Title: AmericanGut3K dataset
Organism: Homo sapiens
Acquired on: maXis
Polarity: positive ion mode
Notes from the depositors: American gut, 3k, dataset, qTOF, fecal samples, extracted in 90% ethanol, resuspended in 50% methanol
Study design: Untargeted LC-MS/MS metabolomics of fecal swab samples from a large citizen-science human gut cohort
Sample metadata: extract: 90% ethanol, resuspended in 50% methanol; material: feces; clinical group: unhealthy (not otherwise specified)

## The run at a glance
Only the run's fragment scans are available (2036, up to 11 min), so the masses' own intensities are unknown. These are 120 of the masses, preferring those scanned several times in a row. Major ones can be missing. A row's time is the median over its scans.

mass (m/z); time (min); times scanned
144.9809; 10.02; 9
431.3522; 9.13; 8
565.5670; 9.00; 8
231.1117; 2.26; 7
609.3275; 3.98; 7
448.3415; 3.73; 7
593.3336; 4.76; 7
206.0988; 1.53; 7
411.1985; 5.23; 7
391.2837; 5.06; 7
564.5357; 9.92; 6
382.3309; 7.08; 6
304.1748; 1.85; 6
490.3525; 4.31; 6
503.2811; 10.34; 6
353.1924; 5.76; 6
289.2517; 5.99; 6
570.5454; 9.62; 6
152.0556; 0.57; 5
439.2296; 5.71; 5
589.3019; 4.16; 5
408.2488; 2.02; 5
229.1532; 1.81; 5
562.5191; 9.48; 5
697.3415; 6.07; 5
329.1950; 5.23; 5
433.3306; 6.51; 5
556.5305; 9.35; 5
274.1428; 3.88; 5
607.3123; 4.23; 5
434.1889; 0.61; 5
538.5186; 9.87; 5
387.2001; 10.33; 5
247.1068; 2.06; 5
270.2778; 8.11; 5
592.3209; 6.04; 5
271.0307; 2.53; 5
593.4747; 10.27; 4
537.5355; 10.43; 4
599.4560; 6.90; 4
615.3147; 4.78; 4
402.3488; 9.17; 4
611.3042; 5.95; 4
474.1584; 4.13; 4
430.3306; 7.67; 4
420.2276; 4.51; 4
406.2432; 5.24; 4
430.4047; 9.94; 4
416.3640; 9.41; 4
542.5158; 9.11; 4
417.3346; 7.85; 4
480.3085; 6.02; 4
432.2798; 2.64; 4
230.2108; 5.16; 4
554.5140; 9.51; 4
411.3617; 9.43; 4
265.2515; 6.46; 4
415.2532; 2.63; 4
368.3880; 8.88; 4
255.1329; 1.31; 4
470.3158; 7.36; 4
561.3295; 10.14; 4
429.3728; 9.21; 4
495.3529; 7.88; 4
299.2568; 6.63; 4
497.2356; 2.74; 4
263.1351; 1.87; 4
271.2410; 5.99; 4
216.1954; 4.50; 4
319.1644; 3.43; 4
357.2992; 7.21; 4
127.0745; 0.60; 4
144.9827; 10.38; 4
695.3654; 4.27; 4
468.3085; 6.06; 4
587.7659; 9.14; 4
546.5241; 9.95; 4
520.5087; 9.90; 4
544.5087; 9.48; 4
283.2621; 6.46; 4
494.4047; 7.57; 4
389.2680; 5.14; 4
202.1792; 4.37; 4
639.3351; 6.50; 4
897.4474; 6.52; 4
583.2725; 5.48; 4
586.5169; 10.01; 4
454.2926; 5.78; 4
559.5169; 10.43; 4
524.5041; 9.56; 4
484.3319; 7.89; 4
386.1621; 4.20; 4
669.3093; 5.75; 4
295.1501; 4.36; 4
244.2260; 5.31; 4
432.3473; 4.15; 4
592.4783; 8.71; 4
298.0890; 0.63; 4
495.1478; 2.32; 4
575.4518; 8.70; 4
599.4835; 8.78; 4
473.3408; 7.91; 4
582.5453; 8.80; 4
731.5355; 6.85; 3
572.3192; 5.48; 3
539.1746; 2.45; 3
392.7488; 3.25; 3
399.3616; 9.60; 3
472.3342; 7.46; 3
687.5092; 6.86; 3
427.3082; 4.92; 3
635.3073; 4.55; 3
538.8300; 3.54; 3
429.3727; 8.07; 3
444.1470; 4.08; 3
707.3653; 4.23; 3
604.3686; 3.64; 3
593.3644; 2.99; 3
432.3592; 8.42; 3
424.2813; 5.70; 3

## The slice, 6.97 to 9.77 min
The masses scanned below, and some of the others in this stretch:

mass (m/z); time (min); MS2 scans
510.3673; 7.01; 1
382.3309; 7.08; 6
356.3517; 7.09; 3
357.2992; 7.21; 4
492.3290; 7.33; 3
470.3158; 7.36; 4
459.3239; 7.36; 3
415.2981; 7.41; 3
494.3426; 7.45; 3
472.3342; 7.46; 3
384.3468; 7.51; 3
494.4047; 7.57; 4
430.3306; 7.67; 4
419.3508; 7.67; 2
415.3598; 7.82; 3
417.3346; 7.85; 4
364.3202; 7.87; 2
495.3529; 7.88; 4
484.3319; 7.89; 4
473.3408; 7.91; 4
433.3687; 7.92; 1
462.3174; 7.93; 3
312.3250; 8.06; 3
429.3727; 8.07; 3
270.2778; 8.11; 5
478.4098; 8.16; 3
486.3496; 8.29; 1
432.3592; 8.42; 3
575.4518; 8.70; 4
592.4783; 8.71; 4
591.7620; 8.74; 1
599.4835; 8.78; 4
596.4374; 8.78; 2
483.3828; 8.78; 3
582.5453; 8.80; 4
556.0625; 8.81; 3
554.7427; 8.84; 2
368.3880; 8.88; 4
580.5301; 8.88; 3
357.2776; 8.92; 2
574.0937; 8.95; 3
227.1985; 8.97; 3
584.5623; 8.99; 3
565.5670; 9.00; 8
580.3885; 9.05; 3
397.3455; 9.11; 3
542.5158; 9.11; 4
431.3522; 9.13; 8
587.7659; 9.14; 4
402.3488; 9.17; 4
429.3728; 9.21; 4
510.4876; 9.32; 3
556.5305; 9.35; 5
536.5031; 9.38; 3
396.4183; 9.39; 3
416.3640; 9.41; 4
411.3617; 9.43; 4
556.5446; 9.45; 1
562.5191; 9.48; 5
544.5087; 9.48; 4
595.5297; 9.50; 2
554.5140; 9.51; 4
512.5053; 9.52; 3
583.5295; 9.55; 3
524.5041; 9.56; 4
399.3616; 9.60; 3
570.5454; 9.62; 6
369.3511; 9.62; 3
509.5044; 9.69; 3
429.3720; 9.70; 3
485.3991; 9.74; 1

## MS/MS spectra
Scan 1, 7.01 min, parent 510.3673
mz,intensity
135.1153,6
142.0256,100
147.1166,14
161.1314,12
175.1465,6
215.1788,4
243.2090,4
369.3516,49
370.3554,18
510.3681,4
[M+H]+ of C29H52NO4P; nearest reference CC(C)CCCC(C)C1CCC2C3CC=C4CC(OP(=O)(O)OCCN)CCC4(C)C3CCC12C, or a close isomer.
Peaks: 510.3681 precursor; 369.3516 C27H45+; 243.2090 C18H27+; 215.1788 C16H23+; 175.1465 C13H19+; 161.1314 C12H17+; 147.1166 C11H15+; 142.0256 C2H9NO4P+; 135.1153 C10H15+

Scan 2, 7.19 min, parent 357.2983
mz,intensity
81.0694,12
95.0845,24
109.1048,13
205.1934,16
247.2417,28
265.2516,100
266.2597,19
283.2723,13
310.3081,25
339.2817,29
The ion is C21H41O4+. (p = 1.00).
Peaks: 265.2516 C18H33O+ (C3H8O3 lost); 247.2417 C18H31+; 95.0845 C7H11+; 81.0694 C6H9+

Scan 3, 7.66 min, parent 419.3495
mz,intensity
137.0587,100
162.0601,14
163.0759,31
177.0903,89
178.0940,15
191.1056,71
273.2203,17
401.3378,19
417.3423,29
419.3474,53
The ion is C27H47O3+. (p = 0.97).
Peaks: 419.3474 precursor; 401.3378 C27H45O2+ (H2O lost); 273.2203 C19H29O+; 191.1056 C12H15O2+; 177.0903 C11H13O2+; 137.0587 C8H9O2+
Candidates for C27H46O3 [M+H]+, with the chance of each: Cc1cc(O)cc2c1OC(C)(CCCC(C)CCCC(C)CCCC(C)CO)CC2: 0.14; Cc1cc(O)cc2c1OC(C)(CCCC(C)CCCC(C)(O)CCCC(C)C)CC2 (in silico): 0.03; not listed: 0.83

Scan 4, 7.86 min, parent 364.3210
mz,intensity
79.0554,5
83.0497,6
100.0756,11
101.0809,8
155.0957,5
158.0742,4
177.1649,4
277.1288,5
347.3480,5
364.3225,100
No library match. No confident formula. By mass alone: 101.0809 C3H9N4+, 100.0756 C5H10NO+, 83.0497 C5H7O+.

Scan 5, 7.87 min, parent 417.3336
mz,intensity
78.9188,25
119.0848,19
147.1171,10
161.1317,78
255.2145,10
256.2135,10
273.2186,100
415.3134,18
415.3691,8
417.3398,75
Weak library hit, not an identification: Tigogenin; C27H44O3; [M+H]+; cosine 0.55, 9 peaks. No confident formula. By mass alone: 161.1317 C12H17+, 147.1171 C11H15+, 119.0848 C9H11+.

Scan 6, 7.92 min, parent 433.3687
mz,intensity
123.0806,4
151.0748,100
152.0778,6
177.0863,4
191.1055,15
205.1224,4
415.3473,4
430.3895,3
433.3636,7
Ion C28H49O3+, likely [M+H]+ of C28H48O3; structure open. (p = 0.92). Likely class: Prenol lipids.
Peaks: 433.3636 precursor; 205.1224 C13H17O2+; 191.1055 C12H15O2+; 151.0748 C9H11O2+; 123.0806 C8H11O+

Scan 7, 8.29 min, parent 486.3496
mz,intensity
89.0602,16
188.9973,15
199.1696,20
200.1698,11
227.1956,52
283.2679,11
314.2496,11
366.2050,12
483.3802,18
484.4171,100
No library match. No confident formula. Precursor loses C8H13NO5 to 283.2679. By mass alone: 89.0602 C4H9O2+.

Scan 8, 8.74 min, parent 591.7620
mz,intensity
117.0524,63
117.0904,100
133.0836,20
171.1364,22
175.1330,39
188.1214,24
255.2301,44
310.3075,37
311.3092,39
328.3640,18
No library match. No confident formula.

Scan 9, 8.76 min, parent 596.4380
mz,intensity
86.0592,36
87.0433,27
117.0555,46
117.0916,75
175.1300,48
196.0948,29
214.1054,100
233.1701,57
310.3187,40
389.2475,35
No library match. No confident formula. By mass alone: 87.0433 C4H7O2+, 86.0592 C4H8NO+.

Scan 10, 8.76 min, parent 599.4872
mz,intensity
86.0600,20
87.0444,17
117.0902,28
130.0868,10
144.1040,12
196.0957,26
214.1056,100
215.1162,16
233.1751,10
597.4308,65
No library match. No confident formula. By mass alone: 87.0444 C4H7O2+, 86.0600 C4H8NO+.

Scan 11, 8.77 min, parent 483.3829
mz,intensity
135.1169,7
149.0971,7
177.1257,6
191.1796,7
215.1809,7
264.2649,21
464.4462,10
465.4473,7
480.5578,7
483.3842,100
Tentative composition C32H51O3+.

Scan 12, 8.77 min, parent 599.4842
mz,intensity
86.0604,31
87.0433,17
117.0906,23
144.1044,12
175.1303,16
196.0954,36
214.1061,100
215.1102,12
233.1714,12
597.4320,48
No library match. No confident formula. By mass alone: 87.0433 C4H7O2+, 86.0604 C4H8NO+.

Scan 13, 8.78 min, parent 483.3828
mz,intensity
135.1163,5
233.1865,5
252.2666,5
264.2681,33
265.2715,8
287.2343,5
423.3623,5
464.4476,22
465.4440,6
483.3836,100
Tentative composition C32H51O3+. A better scan would help confirm this.

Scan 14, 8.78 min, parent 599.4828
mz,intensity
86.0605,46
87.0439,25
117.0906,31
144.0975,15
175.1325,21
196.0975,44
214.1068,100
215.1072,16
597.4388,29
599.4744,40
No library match. No confident formula. By mass alone: 87.0439 C4H7O2+, 86.0605 C4H8NO+.

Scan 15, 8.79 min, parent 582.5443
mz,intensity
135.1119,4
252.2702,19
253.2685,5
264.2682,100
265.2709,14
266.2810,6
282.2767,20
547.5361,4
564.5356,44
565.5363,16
Ion C36H72NO4+, likely [M+H]+ of C36H71NO4; structure open. (p = 0.96). Likely class: Sphingolipids.
Peaks: 564.5356 C36H70NO3+ (H2O lost); 282.2767 C18H36NO+; 266.2810 C18H36N+; 264.2682 C18H34N+

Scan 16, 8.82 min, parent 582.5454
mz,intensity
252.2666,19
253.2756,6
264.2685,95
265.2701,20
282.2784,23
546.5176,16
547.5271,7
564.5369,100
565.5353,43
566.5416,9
The ion is C36H72NO4+. A better scan would help confirm this.

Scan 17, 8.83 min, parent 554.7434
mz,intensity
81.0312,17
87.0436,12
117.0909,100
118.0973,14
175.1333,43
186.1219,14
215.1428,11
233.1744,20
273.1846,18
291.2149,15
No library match. No confident formula. By mass alone: 118.0973 C4H12N3O+, 117.0909 C6H13O2+, 87.0436 C4H7O2+.

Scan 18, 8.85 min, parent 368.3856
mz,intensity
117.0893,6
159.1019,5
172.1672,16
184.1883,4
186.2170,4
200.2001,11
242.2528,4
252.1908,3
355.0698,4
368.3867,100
Tentative composition C24H50NO+. A better scan would help confirm this.

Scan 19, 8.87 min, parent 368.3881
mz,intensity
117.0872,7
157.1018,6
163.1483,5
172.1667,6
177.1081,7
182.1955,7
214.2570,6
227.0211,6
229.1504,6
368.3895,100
Tentative composition C24H50NO+. A better scan would help confirm this.

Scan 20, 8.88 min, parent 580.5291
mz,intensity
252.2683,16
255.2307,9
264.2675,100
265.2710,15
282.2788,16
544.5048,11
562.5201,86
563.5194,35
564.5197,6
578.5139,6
Ion C36H70NO4+, likely [M+H]+ of C36H69NO4; structure open. (p = 0.96). Likely class: Sphingolipids.
Peaks: 562.5201 C36H68NO3+ (H2O lost); 544.5048 C36H66NO2+ (2 H2O lost); 282.2788 C18H36NO+; 264.2675 C18H34N+; 255.2307 C16H31O2+; 252.2683 C17H34N+

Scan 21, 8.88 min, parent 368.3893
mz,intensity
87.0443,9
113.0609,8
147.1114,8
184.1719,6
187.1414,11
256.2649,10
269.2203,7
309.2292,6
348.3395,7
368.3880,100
Tentative composition C24H50NO+. A better scan would help confirm this.

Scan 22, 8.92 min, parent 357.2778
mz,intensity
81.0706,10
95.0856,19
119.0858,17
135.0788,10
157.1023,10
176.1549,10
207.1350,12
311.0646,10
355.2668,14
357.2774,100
Tentative composition C24H37O2+.

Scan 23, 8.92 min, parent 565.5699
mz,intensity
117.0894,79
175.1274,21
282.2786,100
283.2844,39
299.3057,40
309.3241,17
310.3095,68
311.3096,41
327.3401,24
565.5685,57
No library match. No confident formula.

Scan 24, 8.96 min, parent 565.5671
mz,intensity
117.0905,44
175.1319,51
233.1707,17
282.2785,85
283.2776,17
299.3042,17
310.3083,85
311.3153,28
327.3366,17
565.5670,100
[M+H]+ of C36H72N2O2; probably N-[2-(hexadecanoylamino)ethyl]octadecanamide, CCCCCCCCCCCCCCCCCC(=O)NCCNC(=O)CCCCCCCCCCCCCCC or a near isomer. (p = 0.77). Likely class: Fatty Acyls.
Peaks: 565.5670 precursor; 327.3366 C20H43N2O+; 310.3083 C20H40NO+; 299.3042 C18H39N2O+; 282.2785 C18H36NO+; 117.0905 C6H13O2+

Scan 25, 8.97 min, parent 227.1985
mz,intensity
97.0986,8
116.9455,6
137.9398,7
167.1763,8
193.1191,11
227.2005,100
Tentative composition C14H27O2+. A better scan would help confirm this.

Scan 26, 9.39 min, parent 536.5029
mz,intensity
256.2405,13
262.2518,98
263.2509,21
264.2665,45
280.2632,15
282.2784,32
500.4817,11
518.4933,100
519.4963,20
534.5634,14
Level 3: Cer 34:2;O2 | C34H65NO3 | [M+H]+.
Peaks: 518.4933 C34H64NO2+ (H2O lost); 500.4817 C34H62NO+ (2 H2O lost); 282.2784 C18H36NO+; 280.2632 C18H34NO+; 264.2665 C18H34N+; 262.2518 C18H32N+

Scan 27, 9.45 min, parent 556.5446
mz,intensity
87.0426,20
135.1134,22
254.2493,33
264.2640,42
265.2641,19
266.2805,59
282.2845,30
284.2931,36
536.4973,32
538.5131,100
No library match. No confident formula. By mass alone: 87.0426 C4H7O2+.

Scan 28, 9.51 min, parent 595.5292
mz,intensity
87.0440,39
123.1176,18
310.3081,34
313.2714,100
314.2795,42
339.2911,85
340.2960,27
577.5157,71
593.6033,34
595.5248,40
Tentative composition C37H71O5+.
Peaks: 595.5248 precursor; 577.5157 C37H69O4+ (H2O lost); 313.2714 C19H37O3+; 87.0440 C4H7O2+

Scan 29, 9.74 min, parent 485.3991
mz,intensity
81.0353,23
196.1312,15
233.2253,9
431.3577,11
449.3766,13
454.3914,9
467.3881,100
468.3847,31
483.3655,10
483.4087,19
Tentative composition C32H53O3+. (p = 0.60).
Peaks: 467.3881 C32H51O2+ (H2O lost); 449.3766 C32H49O+ (2 H2O lost); 233.2253 C17H29+

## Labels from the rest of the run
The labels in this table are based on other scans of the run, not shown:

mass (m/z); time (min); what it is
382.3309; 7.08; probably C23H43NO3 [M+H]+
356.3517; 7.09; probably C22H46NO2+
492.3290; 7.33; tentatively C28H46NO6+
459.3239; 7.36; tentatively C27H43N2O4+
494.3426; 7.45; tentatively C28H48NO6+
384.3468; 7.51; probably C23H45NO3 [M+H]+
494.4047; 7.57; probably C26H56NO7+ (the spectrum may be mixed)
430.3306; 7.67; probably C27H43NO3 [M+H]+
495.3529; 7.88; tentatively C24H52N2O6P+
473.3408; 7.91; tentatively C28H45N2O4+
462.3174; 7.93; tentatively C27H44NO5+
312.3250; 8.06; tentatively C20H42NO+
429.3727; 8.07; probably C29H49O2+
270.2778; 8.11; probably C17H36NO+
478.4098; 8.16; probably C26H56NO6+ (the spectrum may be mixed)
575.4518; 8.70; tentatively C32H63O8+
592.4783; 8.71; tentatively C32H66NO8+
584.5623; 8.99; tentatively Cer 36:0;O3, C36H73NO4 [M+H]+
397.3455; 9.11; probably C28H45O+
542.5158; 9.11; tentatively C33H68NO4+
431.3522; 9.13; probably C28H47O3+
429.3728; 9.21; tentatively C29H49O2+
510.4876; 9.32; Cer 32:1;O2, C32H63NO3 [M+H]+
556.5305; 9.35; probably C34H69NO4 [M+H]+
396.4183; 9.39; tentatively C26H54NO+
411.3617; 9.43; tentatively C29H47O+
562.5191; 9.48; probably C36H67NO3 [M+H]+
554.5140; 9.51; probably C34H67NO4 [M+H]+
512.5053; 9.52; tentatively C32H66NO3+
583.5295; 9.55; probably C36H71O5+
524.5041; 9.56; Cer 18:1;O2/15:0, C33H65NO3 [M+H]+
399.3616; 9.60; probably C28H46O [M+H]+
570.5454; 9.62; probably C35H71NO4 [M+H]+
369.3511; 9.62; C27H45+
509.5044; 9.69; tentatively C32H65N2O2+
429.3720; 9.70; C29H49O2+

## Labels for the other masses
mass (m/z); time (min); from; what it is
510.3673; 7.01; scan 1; tentatively CC(C)CCCC(C)C1CCC2C3CC=C4CC(OP(=O)(O)OCCN)CCC4(C)C3CCC12C or an isomer, C29H52NO4P [M+H]+
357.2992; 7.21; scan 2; C21H41O4+
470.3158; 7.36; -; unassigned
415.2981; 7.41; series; probably a PEG-type polymer or detergent, in a series 44.026 Da apart in neutral mass
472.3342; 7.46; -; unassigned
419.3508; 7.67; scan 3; C27H47O3+
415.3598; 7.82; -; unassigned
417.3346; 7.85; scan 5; unassigned
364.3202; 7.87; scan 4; unassigned
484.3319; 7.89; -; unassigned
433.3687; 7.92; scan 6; probably C28H48O3 [M+H]+
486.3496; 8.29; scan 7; unassigned
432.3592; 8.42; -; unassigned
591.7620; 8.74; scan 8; unassigned
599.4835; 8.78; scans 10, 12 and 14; unassigned
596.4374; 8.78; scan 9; unassigned
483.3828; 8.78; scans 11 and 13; tentatively C32H51O3+
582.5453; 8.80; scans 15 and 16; probably C36H71NO4 [M+H]+
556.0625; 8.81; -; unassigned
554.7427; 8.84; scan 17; unassigned
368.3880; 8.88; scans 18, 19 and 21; tentatively C24H50NO+
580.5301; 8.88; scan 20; probably C36H69NO4 [M+H]+
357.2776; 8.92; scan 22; tentatively C24H37O2+
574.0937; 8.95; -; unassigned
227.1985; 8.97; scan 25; tentatively C14H27O2+
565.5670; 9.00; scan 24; likely N-[2-(hexadecanoylamino)ethyl]octadecanamide or an isomer, C36H72N2O2 [M+H]+, usually a lab contaminant
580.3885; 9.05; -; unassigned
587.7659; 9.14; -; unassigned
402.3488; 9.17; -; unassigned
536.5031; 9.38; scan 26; Cer 34:2;O2, C34H65NO3 [M+H]+
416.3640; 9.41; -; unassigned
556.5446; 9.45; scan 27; unassigned
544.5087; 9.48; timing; probably [M+H-H2O]+ of the molecule that gives 562.5191 (C36H67NO3)
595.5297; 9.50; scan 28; tentatively C37H71O5+
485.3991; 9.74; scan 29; tentatively C32H53O3+

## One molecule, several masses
- At 9.48 min, 2 masses probably come from one molecule, C36H67NO3: 562.5191 [M+H]+ and 544.5087 [M+H-H2O]+.